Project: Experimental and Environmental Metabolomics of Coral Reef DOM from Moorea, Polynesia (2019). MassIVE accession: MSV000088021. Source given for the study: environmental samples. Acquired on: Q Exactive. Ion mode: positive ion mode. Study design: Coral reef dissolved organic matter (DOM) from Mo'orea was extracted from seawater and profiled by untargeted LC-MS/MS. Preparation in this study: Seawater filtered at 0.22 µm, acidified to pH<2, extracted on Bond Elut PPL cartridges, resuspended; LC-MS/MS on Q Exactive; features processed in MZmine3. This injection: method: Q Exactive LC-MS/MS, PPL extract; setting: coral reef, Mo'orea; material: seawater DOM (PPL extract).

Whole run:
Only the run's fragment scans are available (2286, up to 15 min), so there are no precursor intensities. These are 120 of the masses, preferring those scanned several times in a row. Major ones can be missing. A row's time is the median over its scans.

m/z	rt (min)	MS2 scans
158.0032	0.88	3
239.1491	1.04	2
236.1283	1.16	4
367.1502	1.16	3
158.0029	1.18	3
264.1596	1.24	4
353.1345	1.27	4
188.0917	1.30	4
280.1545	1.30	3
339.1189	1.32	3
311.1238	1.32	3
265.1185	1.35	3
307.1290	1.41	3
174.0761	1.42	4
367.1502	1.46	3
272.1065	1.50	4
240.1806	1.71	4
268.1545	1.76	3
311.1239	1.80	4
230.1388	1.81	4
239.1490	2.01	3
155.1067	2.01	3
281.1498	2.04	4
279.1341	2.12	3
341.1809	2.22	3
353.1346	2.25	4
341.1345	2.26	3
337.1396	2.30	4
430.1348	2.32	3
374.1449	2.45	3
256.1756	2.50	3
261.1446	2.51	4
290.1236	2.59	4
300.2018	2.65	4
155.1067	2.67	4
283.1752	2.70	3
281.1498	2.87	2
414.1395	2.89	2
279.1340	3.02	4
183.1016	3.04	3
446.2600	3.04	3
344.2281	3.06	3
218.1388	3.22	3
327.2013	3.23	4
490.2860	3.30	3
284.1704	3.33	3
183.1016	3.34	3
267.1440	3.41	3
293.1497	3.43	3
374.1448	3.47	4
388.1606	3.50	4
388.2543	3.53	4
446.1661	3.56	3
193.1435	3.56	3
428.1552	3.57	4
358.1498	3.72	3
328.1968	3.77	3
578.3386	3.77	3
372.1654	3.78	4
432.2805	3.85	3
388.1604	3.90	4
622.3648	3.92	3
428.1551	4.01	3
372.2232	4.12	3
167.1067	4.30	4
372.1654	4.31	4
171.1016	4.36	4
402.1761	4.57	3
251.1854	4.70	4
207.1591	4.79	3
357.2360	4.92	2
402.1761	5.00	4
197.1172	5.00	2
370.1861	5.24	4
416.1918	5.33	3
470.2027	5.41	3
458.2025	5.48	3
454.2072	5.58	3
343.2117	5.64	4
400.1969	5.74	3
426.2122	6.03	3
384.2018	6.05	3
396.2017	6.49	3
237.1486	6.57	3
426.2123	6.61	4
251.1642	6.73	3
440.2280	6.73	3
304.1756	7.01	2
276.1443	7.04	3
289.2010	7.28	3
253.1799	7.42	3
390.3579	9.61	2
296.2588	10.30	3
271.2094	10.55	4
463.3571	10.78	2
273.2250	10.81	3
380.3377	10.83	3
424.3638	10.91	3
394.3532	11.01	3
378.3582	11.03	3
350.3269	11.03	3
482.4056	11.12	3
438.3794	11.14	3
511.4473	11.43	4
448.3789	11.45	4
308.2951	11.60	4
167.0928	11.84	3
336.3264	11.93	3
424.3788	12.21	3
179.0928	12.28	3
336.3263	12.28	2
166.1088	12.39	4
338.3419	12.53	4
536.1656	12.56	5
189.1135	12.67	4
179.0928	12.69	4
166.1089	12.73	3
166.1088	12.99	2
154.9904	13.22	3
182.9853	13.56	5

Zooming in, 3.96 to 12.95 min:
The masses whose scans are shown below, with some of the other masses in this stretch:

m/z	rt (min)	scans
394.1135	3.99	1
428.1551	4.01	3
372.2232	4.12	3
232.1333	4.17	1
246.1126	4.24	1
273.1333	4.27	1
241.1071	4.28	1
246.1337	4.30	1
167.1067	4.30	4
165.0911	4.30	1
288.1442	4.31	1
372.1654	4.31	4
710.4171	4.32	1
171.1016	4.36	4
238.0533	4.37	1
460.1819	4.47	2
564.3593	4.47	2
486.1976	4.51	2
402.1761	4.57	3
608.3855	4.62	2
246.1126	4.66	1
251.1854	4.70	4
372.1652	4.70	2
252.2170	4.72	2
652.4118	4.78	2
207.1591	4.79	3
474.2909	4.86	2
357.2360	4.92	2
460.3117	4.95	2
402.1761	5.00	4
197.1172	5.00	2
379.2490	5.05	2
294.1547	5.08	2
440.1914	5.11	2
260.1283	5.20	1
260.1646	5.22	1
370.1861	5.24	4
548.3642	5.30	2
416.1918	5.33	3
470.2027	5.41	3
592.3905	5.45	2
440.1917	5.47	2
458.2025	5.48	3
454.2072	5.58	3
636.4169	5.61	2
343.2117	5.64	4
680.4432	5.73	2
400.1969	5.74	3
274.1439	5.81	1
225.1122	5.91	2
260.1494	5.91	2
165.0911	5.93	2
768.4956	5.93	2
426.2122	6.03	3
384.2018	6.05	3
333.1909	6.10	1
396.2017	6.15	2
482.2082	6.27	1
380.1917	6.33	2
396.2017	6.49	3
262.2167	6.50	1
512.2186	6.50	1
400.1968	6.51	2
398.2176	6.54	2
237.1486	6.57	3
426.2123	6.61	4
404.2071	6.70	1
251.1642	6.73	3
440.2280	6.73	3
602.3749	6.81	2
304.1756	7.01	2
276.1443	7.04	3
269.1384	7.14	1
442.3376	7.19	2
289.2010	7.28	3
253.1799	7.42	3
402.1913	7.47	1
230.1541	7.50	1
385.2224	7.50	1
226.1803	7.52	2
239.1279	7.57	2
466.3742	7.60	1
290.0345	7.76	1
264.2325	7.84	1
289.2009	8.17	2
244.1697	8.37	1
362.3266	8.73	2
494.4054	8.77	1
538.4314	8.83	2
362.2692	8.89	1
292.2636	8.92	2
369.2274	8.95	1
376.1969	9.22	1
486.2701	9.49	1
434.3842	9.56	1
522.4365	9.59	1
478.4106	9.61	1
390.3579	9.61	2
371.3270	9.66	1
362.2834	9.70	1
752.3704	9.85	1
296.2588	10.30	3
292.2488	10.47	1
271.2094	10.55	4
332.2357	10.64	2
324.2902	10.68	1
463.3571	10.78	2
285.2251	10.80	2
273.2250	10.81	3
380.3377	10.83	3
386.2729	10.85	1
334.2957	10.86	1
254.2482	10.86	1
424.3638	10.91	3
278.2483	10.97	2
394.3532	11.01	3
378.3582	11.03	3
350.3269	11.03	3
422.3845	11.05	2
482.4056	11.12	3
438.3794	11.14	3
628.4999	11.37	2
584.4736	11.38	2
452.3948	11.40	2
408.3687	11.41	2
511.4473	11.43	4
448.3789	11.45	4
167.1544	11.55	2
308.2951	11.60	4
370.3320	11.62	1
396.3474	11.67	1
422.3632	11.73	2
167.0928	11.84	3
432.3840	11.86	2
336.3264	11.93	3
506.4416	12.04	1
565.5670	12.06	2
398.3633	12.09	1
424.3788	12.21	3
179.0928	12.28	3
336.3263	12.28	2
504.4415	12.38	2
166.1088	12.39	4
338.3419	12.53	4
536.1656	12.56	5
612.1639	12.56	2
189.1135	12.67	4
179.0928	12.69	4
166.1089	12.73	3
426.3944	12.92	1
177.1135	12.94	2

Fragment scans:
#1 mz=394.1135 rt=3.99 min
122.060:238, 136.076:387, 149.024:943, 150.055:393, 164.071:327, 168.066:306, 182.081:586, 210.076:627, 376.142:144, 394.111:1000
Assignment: Composition C18H20NO9+; not identified further. Estimated probability 0.97.
Assigned peaks: 394.111 C18H20NO9+ (precursor); 210.076 C10H12NO4+; 182.081 C9H12NO3+; 168.066 C8H10NO3+; 164.071 C9H10NO2+; 150.055 C8H8NO2+; 149.024 C8H5O3+; 136.076 C8H10NO+; 122.060 C7H8NO+

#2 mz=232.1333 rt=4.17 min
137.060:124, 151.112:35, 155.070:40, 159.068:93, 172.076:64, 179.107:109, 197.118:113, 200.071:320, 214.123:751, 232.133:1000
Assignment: Composition C14H18NO2+; not identified further. Estimated probability 0.97.
Assigned peaks: 232.133 C14H18NO2+ (precursor); 214.123 C14H16NO+; 179.107 C11H15O2+; 172.076 C11H10NO+; 159.068 C10H9NO+•; 151.112 C10H15O+; 137.060 C8H9O2+

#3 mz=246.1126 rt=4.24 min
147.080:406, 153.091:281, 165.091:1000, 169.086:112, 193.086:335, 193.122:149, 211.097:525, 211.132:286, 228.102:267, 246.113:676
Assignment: Composition C14H16NO3+; not identified further. Estimated probability 0.93.
Assigned peaks: 246.113 C14H16NO3+ (precursor); 228.102 C14H14NO2+; 193.086 C11H13O3+; 169.086 C9H13O3+; 165.091 C10H13O2+; 153.091 C9H13O2+; 147.080 C10H11O+

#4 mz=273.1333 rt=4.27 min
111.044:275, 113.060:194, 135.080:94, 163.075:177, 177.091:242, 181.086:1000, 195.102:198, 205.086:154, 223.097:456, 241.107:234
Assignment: Composition C13H21O6+; not identified further. Estimated probability 1.00.
Assigned peaks: 241.107 C12H17O5+; 223.097 C12H15O4+; 205.086 C12H13O3+; 195.102 C11H15O3+; 181.086 C10H13O3+; 177.091 C11H13O2+; 163.075 C10H11O2+; 135.080 C9H11O+; 113.060 C6H9O2+; 111.044 C6H7O2+

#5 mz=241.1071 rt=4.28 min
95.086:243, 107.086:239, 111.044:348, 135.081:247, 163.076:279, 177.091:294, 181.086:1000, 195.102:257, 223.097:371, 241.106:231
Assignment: Composition C12H17O5+; not identified further. Estimated probability 1.00.
Assigned peaks: 241.106 C12H17O5+ (precursor); 223.097 C12H15O4+; 195.102 C11H15O3+; 181.086 C10H13O3+; 177.091 C11H13O2+; 163.076 C10H11O2+; 135.081 C9H11O+; 111.044 C6H7O2+; 107.086 C8H11+; 95.086 C7H11+

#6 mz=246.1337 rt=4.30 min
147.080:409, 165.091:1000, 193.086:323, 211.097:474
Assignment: Ion C11H20NO5+, likely [M+NH4]+ of C11H16O5; structure open. Estimated probability 0.98.
Assigned peaks: 211.097 C11H15O4+; 193.086 C11H13O3+; 165.091 C10H13O2+; 147.080 C10H11O+

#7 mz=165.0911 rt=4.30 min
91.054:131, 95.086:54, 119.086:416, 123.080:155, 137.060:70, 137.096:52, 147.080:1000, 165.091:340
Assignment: Composition C10H13O2+; not identified further. Estimated probability 1.00.
Assigned peaks: 165.091 C10H13O2+ (precursor); 147.080 C10H11O+; 137.096 C9H13O+; 137.060 C8H9O2+; 123.080 C8H11O+; 119.086 C9H11+; 95.086 C7H11+; 91.054 C7H7+

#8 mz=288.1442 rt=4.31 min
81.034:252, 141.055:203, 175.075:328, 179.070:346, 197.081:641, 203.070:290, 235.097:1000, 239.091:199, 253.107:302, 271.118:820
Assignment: Ion C13H22NO6+, likely [M+NH4]+ of C13H18O6; structure open. Estimated probability 0.99.
Assigned peaks: 271.118 C13H19O6+; 253.107 C13H17O5+; 239.091 C12H15O5+; 235.097 C13H15O4+; 203.070 C12H11O3+; 197.081 C10H13O4+; 179.070 C10H11O3+; 175.075 C11H11O2+; 141.055 C7H9O3+; 81.034 C5H5O+

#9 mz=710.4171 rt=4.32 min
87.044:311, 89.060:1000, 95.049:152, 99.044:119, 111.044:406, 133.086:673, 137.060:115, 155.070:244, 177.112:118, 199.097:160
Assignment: By mass alone: 155.070 C8H11O3+, 133.086 C6H13O3+, 111.044 C6H7O2+, 99.044 C5H7O2+, 95.049 C6H7O+, 89.060 C4H9O2+, 87.044 C4H7O2+. Possible markers: 133.086 (polyethylene glycol unit), 89.060 (polyethylene glycol unit). Formula candidates: C30H64NO17+, score 0.41. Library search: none. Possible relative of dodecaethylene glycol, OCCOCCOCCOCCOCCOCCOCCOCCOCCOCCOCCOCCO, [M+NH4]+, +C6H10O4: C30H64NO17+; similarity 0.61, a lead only.

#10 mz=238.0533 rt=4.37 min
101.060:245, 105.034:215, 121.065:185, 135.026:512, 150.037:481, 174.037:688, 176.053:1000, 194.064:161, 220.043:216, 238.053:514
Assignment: Ion C11H12NO3S+, likely [M+H]+ of C11H11NO3S; structure open. Estimated probability 0.80.
Assigned peaks: 238.053 C11H12NO3S+ (precursor); 220.043 C11H10NO2S+; 194.064 C10H12NOS+; 176.053 C10H10NS+; 174.037 C10H8NS+; 150.037 C8H8NS+; 135.026 C8H7S+; 121.065 C8H9O+; 105.034 C7H5O+; 101.060 C5H9O2+

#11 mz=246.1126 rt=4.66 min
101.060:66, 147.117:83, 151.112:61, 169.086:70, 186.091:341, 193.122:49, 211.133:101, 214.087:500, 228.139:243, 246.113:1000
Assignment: Best ion formula, uncertain: C14H16NO3+. Estimated probability 0.84.
Assigned peaks: 246.113 C14H16NO3+ (precursor); 214.087 C13H12NO2+; 186.091 C12H12NO+; 169.086 C9H13O3+; 147.117 C11H15+; 101.060 C5H9O2+

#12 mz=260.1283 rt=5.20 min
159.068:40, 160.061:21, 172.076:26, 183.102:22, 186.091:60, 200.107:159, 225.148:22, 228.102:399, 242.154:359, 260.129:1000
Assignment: Ion C15H18NO3+, likely [M+H]+ of C15H17NO3; structure open. Estimated probability 0.77.
Assigned peaks: 260.129 C15H18NO3+ (precursor); 228.102 C14H14NO2+; 200.107 C13H14NO+; 186.091 C12H12NO+; 183.102 C10H15O3+; 172.076 C11H10NO+

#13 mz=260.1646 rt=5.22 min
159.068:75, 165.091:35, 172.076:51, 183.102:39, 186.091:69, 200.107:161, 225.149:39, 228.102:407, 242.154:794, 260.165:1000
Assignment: Composition C16H22NO2+; not identified further. Estimated probability 0.98.
Assigned peaks: 260.165 C16H22NO2+ (precursor); 242.154 C16H20NO+; 200.107 C13H14NO+; 186.091 C12H12NO+; 172.076 C11H10NO+; 165.091 C10H13O2+

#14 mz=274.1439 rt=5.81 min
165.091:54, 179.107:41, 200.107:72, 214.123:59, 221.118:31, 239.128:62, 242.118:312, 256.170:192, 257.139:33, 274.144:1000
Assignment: Ion C16H20NO3+, likely [M+H]+ of C16H19NO3; structure open. Estimated probability 0.80.
Assigned peaks: 274.144 C16H20NO3+ (precursor); 242.118 C15H16NO2+; 221.118 C13H17O3+; 214.123 C14H16NO+; 200.107 C13H14NO+; 179.107 C11H15O2+; 165.091 C10H13O2+

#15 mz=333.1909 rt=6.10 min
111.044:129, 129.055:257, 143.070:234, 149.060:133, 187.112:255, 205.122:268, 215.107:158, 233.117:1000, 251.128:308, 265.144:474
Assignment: Ion C16H29O7+, likely [M+H]+ of C16H28O7; structure open. Estimated probability 0.99.
Assigned peaks: 265.144 C15H21O4+; 251.128 C14H19O4+; 233.117 C14H17O3+; 215.107 C14H15O2+; 205.122 C13H17O2+; 187.112 C13H15O+; 149.060 C9H9O2+; 143.070 C7H11O3+; 129.055 C6H9O3+; 111.044 C6H7O2+

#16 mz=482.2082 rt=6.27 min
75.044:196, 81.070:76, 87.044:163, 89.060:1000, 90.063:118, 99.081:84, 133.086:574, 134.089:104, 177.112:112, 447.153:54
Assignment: By mass alone: 133.086 C6H13O3+, 99.081 C6H11O+, 89.060 C4H9O2+, 87.044 C4H7O2+, 81.070 C6H9+, 75.044 C3H7O2+. Possible markers: 133.086 (polyethylene glycol unit), 89.060 (polyethylene glycol unit). Formula candidates: C16H36NO15+, score 0.35. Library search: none.

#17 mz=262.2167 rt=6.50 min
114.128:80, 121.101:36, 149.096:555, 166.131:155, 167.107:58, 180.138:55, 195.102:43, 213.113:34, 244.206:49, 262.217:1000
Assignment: Composition C17H28NO+; not identified further. Estimated probability 0.96.
Assigned peaks: 262.217 C17H28NO+ (precursor); 244.206 C17H26N+; 180.138 C11H18NO+; 149.096 C10H13O+; 121.101 C9H13+; 114.128 C7H16N+

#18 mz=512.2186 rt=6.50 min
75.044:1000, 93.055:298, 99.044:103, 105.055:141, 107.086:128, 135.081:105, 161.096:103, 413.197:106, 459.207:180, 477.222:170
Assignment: By mass alone: 135.081 C9H11O+, 107.086 C8H11+, 105.055 C4H9O3+, 99.044 C5H7O2+, 93.055 C3H9O3+, 75.044 C3H7O2+. No formula scored well. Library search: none.

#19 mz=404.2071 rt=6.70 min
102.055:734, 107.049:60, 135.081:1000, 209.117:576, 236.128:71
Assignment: Ion C22H30NO6+, likely [M+H]+ of C22H29NO6; structure open. Estimated probability 0.93. Likely class: Benzene and substituted derivatives.
Assigned peaks: 236.128 C13H18NO3+; 209.117 C12H17O3+; 135.081 C9H11O+; 107.049 C7H7O+; 102.055 C4H8NO2+

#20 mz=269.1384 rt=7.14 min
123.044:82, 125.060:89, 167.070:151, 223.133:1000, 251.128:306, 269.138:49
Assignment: Level 3: related to the [M+H]+ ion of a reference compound, CC(C(=O)O)=C1CCC2(C)CCC(O)C(C)C2C1=O, with +O -CH2 (+1.9793 Da). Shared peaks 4, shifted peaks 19. Ion C14H21O5+, neutral C14H20O5. The scaffold is a hypothesis.
Assigned peaks: 269.138 C14H21O5+ (precursor); 251.128 C14H19O4+; 223.133 C13H19O3+; 125.060 C7H9O2+; 123.044 C7H7O2+

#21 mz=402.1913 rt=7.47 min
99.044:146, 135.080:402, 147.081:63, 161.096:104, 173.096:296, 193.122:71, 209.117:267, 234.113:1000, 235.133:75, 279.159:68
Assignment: Ion C22H28NO6+, likely [M+H]+ of C22H27NO6; structure open. Estimated probability 0.94. Likely class: Benzene and substituted derivatives.
Assigned peaks: 279.159 C16H23O4+; 235.133 C14H19O3+; 234.113 C13H16NO3+; 209.117 C12H17O3+; 193.122 C12H17O2+; 173.096 C12H13O+; 161.096 C11H13O+; 147.081 C10H11O+; 135.080 C9H11O+; 99.044 C5H7O2+
Structure candidates for C22H27NO6 [M+H]+, most likely first: CC(C)(c1ccc(OCC(O)CO)cc1)c1ccc(OCC2CNC(=O)O2)cc1 (in silico): 22%; other: 78%

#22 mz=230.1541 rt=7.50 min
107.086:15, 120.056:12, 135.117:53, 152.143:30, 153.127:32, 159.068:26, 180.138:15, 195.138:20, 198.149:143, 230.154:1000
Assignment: Best ion formula, uncertain: C15H20NO+.

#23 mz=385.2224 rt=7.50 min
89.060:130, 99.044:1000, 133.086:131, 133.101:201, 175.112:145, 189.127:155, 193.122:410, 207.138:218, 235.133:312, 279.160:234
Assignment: Best ion formula, uncertain: C20H33O7+. Estimated probability 0.82.
Assigned peaks: 279.160 C16H23O4+; 235.133 C14H19O3+; 207.138 C13H19O2+; 193.122 C12H17O2+; 189.127 C13H17O+; 175.112 C12H15O+; 133.101 C10H13+; 133.086 C6H13O3+; 99.044 C5H7O2+; 89.060 C4H9O2+

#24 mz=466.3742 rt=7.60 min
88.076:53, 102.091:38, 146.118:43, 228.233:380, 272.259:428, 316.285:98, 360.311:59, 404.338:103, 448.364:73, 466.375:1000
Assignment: Best ion formula, uncertain: C24H52NO7+. Estimated probability 0.51.
Assigned peaks: 466.375 C24H52NO7+ (precursor); 448.364 C24H50NO6+; 404.338 C22H46NO5+; 360.311 C20H42NO4+; 316.285 C18H38NO3+; 272.259 C16H34NO2+; 228.233 C14H30NO+; 146.118 C7H16NO2+; 102.091 C5H12NO+; 88.076 C4H10NO+

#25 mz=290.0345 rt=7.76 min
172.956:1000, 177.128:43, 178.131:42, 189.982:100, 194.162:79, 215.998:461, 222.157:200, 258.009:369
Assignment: Ion C12H14Cl2NO3+, likely [M+H]+ of C12H13Cl2NO3; structure open. Estimated probability 0.97. Likely class: Benzene and substituted derivatives.
Assigned peaks: 258.009 C11H10Cl2NO2+; 215.998 C9H8Cl2NO+; 189.982 C7H6Cl2NO+; 172.956 C7H3Cl2O+
Structure candidates for C12H13Cl2NO3 [M+H]+, most likely first: methyl 3-[(2,4-dichlorobenzoyl)amino]butanoate, COC(=O)CC(C)NC(=O)c1ccc(Cl)cc1Cl: 11%; methyl 3-[(2,6-dichlorobenzoyl)amino]butanoate, COC(=O)CC(C)NC(=O)c1c(Cl)cccc1Cl: 9%; other: 80%

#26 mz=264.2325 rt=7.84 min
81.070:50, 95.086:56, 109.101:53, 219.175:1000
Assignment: Composition C17H30NO+; not identified further. Estimated probability 0.99. Likely class: Benzene and substituted derivatives.
Assigned peaks: 219.175 C15H23O+; 109.101 C8H13+; 95.086 C7H11+; 81.070 C6H9+

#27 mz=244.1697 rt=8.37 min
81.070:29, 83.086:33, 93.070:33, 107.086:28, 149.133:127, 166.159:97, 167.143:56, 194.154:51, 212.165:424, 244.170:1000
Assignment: Best ion formula, uncertain: C16H22NO+.

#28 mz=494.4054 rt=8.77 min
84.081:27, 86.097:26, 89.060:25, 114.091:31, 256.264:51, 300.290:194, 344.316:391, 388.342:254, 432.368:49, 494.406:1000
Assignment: Ion C26H56NO7+, likely [M+H]+ of C26H55NO7; structure open. Estimated probability 0.97.
Assigned peaks: 494.406 C26H56NO7+ (precursor); 432.368 C24H50NO5+; 388.342 C22H46NO4+; 344.316 C20H42NO3+; 300.290 C18H38NO2+; 256.264 C16H34NO+; 114.091 C6H12NO+; 86.097 C5H12N+; 84.081 C5H10N+
Structure candidates for C26H55NO7 [M+H]+, most likely first: CCCCCCCCCCCCN(CCOCCOCCO)CCOCCOCCOCCO (in silico): 22%; other: 78%

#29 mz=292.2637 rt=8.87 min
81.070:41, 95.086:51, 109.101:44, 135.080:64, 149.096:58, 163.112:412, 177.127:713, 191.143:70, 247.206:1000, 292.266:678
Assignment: Composition C19H34NO+; not identified further. Estimated probability 1.00. Likely class: Benzene and substituted derivatives.
Assigned peaks: 292.266 C19H34NO+ (precursor); 247.206 C17H27O+; 191.143 C13H19O+; 177.127 C12H17O+; 163.112 C11H15O+; 149.096 C10H13O+; 135.080 C9H11O+; 109.101 C8H13+; 95.086 C7H11+; 81.070 C6H9+

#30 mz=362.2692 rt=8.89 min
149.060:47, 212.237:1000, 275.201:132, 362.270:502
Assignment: Best ion formula, uncertain: C22H36NO3+. Estimated probability 0.69.
Assigned peaks: 362.270 C22H36NO3+ (precursor); 275.201 C18H27O2+; 212.237 C14H30N+; 149.060 C9H9O2+

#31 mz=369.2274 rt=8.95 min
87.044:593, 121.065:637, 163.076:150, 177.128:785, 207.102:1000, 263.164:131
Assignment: Composition C20H33O6+; not identified further. Estimated probability 1.00. Likely class: Benzene and substituted derivatives.
Assigned peaks: 263.164 C16H23O3+; 207.102 C12H15O3+; 177.128 C12H17O+; 163.076 C10H11O2+; 121.065 C8H9O+; 87.044 C4H7O2+

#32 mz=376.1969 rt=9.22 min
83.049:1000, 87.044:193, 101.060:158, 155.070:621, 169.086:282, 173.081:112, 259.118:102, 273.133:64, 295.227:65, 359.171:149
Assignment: Ion C17H30NO8+, likely [M+NH4]+ of C17H26O8; structure open. Estimated probability 0.98. Likely class: Carboxylic acids and derivatives.
Assigned peaks: 359.171 C17H27O8+; 273.133 C13H21O6+; 259.118 C12H19O6+; 173.081 C8H13O4+; 169.086 C9H13O3+; 155.070 C8H11O3+; 101.060 C5H9O2+; 87.044 C4H7O2+; 83.049 C5H7O+

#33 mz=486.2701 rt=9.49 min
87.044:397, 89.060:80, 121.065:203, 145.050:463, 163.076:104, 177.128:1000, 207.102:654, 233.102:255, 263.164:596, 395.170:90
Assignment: Ion C24H40NO9+, likely [M+NH4]+ of C24H36O9; structure open. Estimated probability 0.95. Likely class: Benzene and substituted derivatives.
Assigned peaks: 263.164 C16H23O3+; 233.102 C10H17O6+; 207.102 C12H15O3+; 177.128 C12H17O+; 163.076 C10H11O2+; 145.050 C6H9O4+; 121.065 C8H9O+; 89.060 C4H9O2+; 87.044 C4H7O2+
Structure candidates for C24H36O9 [M+NH4]+, most likely first: Cc1cc(CCC(=O)OCCOCCOCCOC(=O)CCC(=O)O)cc(C(C)(C)C)c1O (in silico): 17%; other: 83%

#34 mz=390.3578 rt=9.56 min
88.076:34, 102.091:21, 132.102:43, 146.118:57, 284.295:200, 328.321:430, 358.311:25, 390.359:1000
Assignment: Best ion formula, uncertain: C22H48NO4+. Estimated probability 0.60.
Assigned peaks: 390.359 C22H48NO4+ (precursor); 328.321 C20H42NO2+; 284.295 C18H38NO+; 146.118 C7H16NO2+; 132.102 C6H14NO2+; 102.091 C5H12NO+; 88.076 C4H10NO+

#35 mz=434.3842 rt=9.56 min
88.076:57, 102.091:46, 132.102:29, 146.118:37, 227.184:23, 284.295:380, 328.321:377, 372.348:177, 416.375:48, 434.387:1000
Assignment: Ion C24H52NO5+, likely [M+H]+ of C24H51NO5; structure open. Estimated probability 0.91.
Assigned peaks: 434.387 C24H52NO5+ (precursor); 416.375 C24H50NO4+; 372.348 C22H46NO3+; 328.321 C20H42NO2+; 284.295 C18H38NO+; 146.118 C7H16NO2+; 132.102 C6H14NO2+; 102.091 C5H12NO+; 88.076 C4H10NO+

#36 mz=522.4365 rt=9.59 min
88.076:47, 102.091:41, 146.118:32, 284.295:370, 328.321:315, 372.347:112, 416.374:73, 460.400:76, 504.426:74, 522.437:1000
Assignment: Best ion formula, uncertain: C28H60NO7+. Estimated probability 0.54.
Assigned peaks: 522.437 C28H60NO7+ (precursor); 504.426 C28H58NO6+; 460.400 C26H54NO5+; 416.374 C24H50NO4+; 372.347 C22H46NO3+; 328.321 C20H42NO2+; 284.295 C18H38NO+; 146.118 C7H16NO2+; 102.091 C5H12NO+; 88.076 C4H10NO+
Structure candidates for C28H59NO7 [M+H]+, most likely first: CCCCCCCCCCCCCCN(CCOCCOCCO)CCOCCOCCOCCO (in silico): 9%; CCCCCCCCCCCCCCN(CCOCCO)CCOCCOCCOCCOCCO (in silico): 4%; other: 87%

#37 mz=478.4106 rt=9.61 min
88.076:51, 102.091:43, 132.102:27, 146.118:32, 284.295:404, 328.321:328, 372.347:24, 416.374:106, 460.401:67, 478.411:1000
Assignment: Ion C26H56NO6+, likely [M+H]+ of C26H55NO6; structure open. Estimated probability 0.82.
Assigned peaks: 478.411 C26H56NO6+ (precursor); 460.401 C26H54NO5+; 416.374 C24H50NO4+; 372.347 C22H46NO3+; 328.321 C20H42NO2+; 284.295 C18H38NO+; 146.118 C7H16NO2+; 132.102 C6H14NO2+; 102.091 C5H12NO+; 88.076 C4H10NO+
Structure candidates for C26H55NO6 [M+H]+, most likely first: CCCCCCCCCCCCCCN(CCOCCO)CCOCCOCCOCCO (in silico): 5%; CCCCCCCCCCCCCCN(CCOCCOCCO)CCOCCOCCO (in silico): 5%; other: 90%

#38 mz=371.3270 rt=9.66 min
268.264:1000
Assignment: Composition C21H43N2O3+; not identified further. Estimated probability 1.00.
Assigned peaks: 268.264 C17H34NO+

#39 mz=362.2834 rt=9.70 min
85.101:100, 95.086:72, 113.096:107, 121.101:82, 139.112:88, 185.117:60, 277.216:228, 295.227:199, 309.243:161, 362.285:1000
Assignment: By mass alone: 139.112 C9H15O+, 121.101 C9H13+, 113.096 C7H13O+, 95.086 C7H11+, 85.101 C6H13+. No formula scored well. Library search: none.

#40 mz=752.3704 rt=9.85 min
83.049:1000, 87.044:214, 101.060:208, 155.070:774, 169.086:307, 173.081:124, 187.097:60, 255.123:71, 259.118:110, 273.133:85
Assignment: Ion C34H58NO17+, likely [M+NH4]+ of C34H54O17; structure open. Estimated probability 0.94. Likely class: Carboxylic acids and derivatives.
Assigned peaks: 273.133 C13H21O6+; 259.118 C12H19O6+; 255.123 C13H19O5+; 187.097 C9H15O4+; 173.081 C8H13O4+; 169.086 C9H13O3+; 155.070 C8H11O3+; 101.060 C5H9O2+; 87.044 C4H7O2+; 83.049 C5H7O+
Structure candidates for C34H54O17 [M+NH4]+, most likely first: CCOC(=O)CC(C)OC(=O)CC(C)OC(=O)CC(C)OC(=O)CC(C)OC(=O)CC(C)OC(=O)CC(C)OC(=O)CC(C)OC(=O)CC(C)O (in silico): 10%; other: 90%

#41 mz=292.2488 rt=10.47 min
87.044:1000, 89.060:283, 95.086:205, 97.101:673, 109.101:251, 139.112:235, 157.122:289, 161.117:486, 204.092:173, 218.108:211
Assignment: Best ion formula, uncertain: C15H34NO4+. Estimated probability 0.61.
Assigned peaks: 161.117 C8H17O3+; 157.122 C9H17O2+; 139.112 C9H15O+; 109.101 C8H13+; 97.101 C7H13+; 95.086 C7H11+; 87.044 C4H7O2+

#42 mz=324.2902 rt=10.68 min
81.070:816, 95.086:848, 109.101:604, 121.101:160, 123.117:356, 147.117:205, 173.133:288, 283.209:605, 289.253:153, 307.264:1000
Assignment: Composition C20H38NO2+; not identified further. Estimated probability 1.00.
Assigned peaks: 307.264 C20H35O2+; 289.253 C20H33O+; 173.133 C13H17+; 147.117 C11H15+; 123.117 C9H15+; 121.101 C9H13+; 109.101 C8H13+; 95.086 C7H11+; 81.070 C6H9+

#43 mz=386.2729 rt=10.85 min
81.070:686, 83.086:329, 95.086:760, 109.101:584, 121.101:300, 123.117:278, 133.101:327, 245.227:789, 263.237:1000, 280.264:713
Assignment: Formula only (level 4): C21H39NO3S, [M+H]+.
Assigned peaks: 280.264 C18H34NO+; 263.237 C18H31O+; 245.227 C18H29+; 133.101 C10H13+; 123.117 C9H15+; 121.101 C9H13+; 109.101 C8H13+; 95.086 C7H11+; 83.086 C6H11+; 81.070 C6H9+

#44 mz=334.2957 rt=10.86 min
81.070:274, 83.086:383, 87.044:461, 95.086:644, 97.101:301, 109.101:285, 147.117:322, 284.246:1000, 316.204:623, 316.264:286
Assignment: Best ion formula, uncertain: C18H40NO4+. A better scan would help confirm this. Estimated probability 0.58.
Assigned peaks: 147.117 C11H15+; 109.101 C8H13+; 97.101 C7H13+; 95.086 C7H11+; 87.044 C4H7O2+; 83.086 C6H11+; 81.070 C6H9+
Structure candidates for C18H36O4 [M+NH4]+, most likely first: 2-[2-(2-dodec-1-enoxyethoxy)ethoxy]ethanol, CCCCCCCCCCC=COCCOCCOCCO: 15%; other: 85%

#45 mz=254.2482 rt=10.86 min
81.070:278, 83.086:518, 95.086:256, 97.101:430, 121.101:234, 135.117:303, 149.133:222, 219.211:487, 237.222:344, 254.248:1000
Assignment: Ion C16H32NO+, likely [M+H]+ of C16H31NO; structure open. Estimated probability 0.74.
Assigned peaks: 254.248 C16H32NO+ (precursor); 237.222 C16H29O+; 219.211 C16H27+; 135.117 C10H15+; 121.101 C9H13+; 97.101 C7H13+; 95.086 C7H11+; 83.086 C6H11+; 81.070 C6H9+

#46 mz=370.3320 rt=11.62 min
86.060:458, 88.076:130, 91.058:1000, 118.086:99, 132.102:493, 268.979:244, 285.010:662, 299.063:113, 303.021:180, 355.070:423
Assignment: Best ion formula, uncertain: C22H44NO3+. Some main peaks are unassigned, so the spectrum may be mixed.

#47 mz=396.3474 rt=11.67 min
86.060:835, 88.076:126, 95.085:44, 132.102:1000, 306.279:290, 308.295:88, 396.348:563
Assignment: Composition C24H46NO3+; not identified further. Estimated probability 1.00. Likely class: Carboxylic acids and derivatives.
Assigned peaks: 396.348 C24H46NO3+ (precursor); 308.295 C20H38NO+; 306.279 C20H36NO+; 132.102 C6H14NO2+; 95.085 C7H11+; 88.076 C4H10NO+; 86.060 C4H8NO+

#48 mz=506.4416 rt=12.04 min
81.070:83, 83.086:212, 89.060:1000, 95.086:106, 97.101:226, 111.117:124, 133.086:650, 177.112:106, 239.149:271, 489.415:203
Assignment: Ion C28H60NO6+, likely [M+NH4]+ of C28H56O6; structure open. Estimated probability 0.98. Likely class: Organooxygen compounds.
Assigned peaks: 489.415 C28H57O6+; 239.149 C10H23O6+; 111.117 C8H15+; 97.101 C7H13+; 95.086 C7H11+; 83.086 C6H11+; 81.070 C6H9+
Structure candidates for C28H56O6 [M+NH4]+, most likely first: CCCCCCCCC=CCCCCCCCCOCCOCCOCCOCCOCCO: 49%; other: 51%

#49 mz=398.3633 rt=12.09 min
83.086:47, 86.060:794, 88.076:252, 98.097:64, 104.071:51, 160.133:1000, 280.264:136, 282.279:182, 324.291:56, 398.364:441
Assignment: Composition C24H48NO3+; not identified further. Estimated probability 0.99.
Assigned peaks: 398.364 C24H48NO3+ (precursor); 324.291 C20H38NO2+; 282.279 C18H36NO+; 280.264 C18H34NO+; 160.133 C8H18NO2+; 104.071 C4H10NO2+; 98.097 C6H12N+; 88.076 C4H10NO+; 86.060 C4H8NO+; 83.086 C6H11+

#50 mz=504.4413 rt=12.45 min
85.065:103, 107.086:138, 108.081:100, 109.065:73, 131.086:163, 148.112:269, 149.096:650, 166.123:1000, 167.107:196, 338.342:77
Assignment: Composition C32H58NO3+; not identified further. Estimated probability 0.98.
Assigned peaks: 338.342 C22H44NO+; 167.107 C10H15O2+; 166.123 C10H16NO+; 149.096 C10H13O+; 148.112 C10H14N+; 131.086 C10H11+; 109.065 C7H9O+; 108.081 C7H10N+; 107.086 C8H11+; 85.065 C5H9O+

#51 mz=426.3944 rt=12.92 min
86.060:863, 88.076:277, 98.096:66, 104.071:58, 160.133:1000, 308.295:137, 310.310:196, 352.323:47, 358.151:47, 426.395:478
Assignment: Composition C26H52NO3+; not identified further. Estimated probability 0.99.
Assigned peaks: 426.395 C26H52NO3+ (precursor); 310.310 C20H40NO+; 308.295 C20H38NO+; 160.133 C8H18NO2+; 104.071 C4H10NO2+; 98.096 C6H12N+; 88.076 C4H10NO+; 86.060 C4H8NO+

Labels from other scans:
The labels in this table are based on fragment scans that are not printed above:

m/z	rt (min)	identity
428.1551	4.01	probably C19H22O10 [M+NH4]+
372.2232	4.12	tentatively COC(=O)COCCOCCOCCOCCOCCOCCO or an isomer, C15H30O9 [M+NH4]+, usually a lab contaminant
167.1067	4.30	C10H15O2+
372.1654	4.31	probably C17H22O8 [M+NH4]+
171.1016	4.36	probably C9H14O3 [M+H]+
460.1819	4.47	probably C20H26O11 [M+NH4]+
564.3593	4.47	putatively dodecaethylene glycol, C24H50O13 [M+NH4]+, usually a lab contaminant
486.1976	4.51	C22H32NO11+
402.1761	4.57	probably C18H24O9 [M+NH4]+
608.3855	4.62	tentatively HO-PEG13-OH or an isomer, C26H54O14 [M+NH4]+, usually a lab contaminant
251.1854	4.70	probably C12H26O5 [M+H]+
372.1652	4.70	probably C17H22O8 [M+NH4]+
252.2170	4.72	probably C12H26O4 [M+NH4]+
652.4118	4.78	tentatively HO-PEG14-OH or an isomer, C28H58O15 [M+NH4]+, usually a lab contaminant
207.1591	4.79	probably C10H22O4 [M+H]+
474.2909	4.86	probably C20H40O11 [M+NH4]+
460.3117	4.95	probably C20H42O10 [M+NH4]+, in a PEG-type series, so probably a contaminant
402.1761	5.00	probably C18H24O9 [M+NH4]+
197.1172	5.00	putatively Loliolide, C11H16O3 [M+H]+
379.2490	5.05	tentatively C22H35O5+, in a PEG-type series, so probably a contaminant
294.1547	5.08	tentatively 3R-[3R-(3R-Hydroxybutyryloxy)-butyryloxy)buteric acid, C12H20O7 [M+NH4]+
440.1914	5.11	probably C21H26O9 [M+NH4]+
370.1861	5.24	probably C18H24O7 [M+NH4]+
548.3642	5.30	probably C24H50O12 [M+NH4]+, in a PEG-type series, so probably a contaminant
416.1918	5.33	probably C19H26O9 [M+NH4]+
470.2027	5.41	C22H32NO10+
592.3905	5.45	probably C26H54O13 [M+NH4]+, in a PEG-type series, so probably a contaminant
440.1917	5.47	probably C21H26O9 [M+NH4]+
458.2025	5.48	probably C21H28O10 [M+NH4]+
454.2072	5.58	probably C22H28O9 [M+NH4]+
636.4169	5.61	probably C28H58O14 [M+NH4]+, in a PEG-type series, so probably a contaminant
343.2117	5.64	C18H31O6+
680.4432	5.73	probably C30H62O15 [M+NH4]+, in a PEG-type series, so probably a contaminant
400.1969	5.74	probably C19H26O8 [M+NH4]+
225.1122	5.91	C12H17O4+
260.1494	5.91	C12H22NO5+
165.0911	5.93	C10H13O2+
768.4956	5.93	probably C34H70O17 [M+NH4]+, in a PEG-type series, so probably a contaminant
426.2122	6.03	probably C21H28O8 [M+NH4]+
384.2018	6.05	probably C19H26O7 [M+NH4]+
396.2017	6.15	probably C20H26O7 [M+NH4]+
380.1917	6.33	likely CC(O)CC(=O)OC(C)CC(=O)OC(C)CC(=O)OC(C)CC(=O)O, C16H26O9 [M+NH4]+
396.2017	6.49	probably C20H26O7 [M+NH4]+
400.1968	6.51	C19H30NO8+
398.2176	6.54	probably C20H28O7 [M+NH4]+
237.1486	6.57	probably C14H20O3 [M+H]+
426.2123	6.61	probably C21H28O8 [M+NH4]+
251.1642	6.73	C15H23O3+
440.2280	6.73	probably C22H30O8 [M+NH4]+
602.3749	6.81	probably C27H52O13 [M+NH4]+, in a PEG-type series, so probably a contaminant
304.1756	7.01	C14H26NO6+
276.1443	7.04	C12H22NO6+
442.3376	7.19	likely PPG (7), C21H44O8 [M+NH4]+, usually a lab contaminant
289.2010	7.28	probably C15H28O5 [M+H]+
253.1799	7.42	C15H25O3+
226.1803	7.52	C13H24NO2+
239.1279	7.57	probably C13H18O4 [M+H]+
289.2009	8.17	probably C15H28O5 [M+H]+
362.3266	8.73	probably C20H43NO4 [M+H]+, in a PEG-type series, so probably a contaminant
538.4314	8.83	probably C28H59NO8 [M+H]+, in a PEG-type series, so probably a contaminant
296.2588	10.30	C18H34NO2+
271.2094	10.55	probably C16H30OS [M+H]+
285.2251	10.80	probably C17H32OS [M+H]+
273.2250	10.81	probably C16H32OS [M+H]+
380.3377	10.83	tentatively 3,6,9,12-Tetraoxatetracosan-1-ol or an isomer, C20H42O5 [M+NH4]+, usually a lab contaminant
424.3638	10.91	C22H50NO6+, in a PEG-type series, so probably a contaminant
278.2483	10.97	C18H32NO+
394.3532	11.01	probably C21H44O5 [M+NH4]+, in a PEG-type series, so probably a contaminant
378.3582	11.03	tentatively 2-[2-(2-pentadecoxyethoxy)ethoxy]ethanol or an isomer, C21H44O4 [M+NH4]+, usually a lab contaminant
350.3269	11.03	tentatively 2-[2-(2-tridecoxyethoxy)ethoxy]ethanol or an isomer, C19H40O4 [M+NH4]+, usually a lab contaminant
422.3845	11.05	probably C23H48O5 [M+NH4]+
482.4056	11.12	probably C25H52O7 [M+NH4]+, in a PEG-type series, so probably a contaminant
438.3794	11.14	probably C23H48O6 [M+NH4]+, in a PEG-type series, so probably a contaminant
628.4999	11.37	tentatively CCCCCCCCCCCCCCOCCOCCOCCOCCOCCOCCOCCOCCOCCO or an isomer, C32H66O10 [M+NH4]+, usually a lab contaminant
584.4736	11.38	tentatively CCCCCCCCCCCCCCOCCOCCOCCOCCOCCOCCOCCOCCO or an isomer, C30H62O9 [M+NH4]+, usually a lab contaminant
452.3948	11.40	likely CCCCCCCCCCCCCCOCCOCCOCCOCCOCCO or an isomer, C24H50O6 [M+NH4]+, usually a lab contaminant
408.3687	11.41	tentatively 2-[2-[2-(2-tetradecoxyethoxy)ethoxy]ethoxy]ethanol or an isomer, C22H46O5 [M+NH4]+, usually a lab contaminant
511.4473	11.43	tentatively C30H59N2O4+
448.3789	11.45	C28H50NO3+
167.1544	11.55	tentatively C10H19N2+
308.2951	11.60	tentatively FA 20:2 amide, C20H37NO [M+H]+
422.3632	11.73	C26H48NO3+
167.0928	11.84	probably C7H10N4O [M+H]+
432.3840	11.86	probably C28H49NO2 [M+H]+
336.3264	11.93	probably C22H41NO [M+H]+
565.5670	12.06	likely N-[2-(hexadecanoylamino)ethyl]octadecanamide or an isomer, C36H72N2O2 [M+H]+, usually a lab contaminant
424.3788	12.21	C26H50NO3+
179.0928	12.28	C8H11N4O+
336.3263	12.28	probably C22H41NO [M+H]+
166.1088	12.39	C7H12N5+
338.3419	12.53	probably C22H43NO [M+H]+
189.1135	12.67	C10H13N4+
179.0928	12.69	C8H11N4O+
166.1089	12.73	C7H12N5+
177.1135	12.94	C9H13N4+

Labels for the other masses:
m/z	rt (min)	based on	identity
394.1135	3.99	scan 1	C18H20NO9+
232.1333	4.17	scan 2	C14H18NO2+
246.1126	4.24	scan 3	C14H16NO3+
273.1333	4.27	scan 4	C13H21O6+
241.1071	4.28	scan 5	C12H17O5+
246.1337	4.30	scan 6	probably C11H16O5 [M+NH4]+
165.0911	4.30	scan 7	C10H13O2+
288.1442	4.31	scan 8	probably C13H18O6 [M+NH4]+
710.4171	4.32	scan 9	no label
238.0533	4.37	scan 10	probably C11H11NO3S [M+H]+
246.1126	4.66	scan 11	tentatively C14H16NO3+
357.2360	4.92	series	probably a PEG-type polymer or detergent, one of a series 44.026 Da apart in neutral mass
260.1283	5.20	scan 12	probably C15H17NO3 [M+H]+
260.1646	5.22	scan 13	C16H22NO2+
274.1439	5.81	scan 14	probably C16H19NO3 [M+H]+
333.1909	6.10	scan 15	probably C16H28O7 [M+H]+
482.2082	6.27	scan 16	no label
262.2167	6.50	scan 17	C17H28NO+
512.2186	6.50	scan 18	no label
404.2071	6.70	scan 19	probably C22H29NO6 [M+H]+
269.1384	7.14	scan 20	probably C14H20O5 [M+H]+
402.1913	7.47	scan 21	probably C22H27NO6 [M+H]+
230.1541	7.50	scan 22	tentatively C15H20NO+
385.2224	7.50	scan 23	tentatively C20H33O7+
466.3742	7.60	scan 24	tentatively C24H52NO7+, in a PEG-type series, so probably a contaminant
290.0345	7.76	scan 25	probably C12H13Cl2NO3 [M+H]+
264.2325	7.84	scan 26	C17H30NO+
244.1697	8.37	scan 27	tentatively C16H22NO+
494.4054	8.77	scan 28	probably C26H55NO7 [M+H]+, in a PEG-type series, so probably a contaminant
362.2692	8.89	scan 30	tentatively C22H36NO3+
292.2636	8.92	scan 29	C19H34NO+
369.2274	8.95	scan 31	C20H33O6+
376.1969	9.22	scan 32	probably C17H26O8 [M+NH4]+
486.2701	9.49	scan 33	probably C24H36O9 [M+NH4]+
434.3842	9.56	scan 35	probably C24H51NO5 [M+H]+, in a PEG-type series, so probably a contaminant
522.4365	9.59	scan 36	tentatively C28H60NO7+, in a PEG-type series, so probably a contaminant
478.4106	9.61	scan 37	probably C26H55NO6 [M+H]+, in a PEG-type series, so probably a contaminant
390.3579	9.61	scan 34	tentatively C22H48NO4+, in a PEG-type series, so probably a contaminant
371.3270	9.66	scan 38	C21H43N2O3+
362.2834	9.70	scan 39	no label
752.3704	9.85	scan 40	probably C34H54O17 [M+NH4]+
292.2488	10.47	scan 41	tentatively C15H34NO4+
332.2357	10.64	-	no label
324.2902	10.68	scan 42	C20H38NO2+
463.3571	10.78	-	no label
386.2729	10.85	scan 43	probably C21H39NO3S [M+H]+
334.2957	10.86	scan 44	tentatively C18H40NO4+
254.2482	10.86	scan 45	probably C16H31NO [M+H]+
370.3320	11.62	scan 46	tentatively C22H44NO3+ (the spectrum may be mixed)
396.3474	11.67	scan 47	C24H46NO3+
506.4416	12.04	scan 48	probably C28H56O6 [M+NH4]+
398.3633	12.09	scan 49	C24H48NO3+
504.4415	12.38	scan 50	C32H58NO3+
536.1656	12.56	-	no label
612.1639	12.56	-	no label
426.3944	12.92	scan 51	C26H52NO3+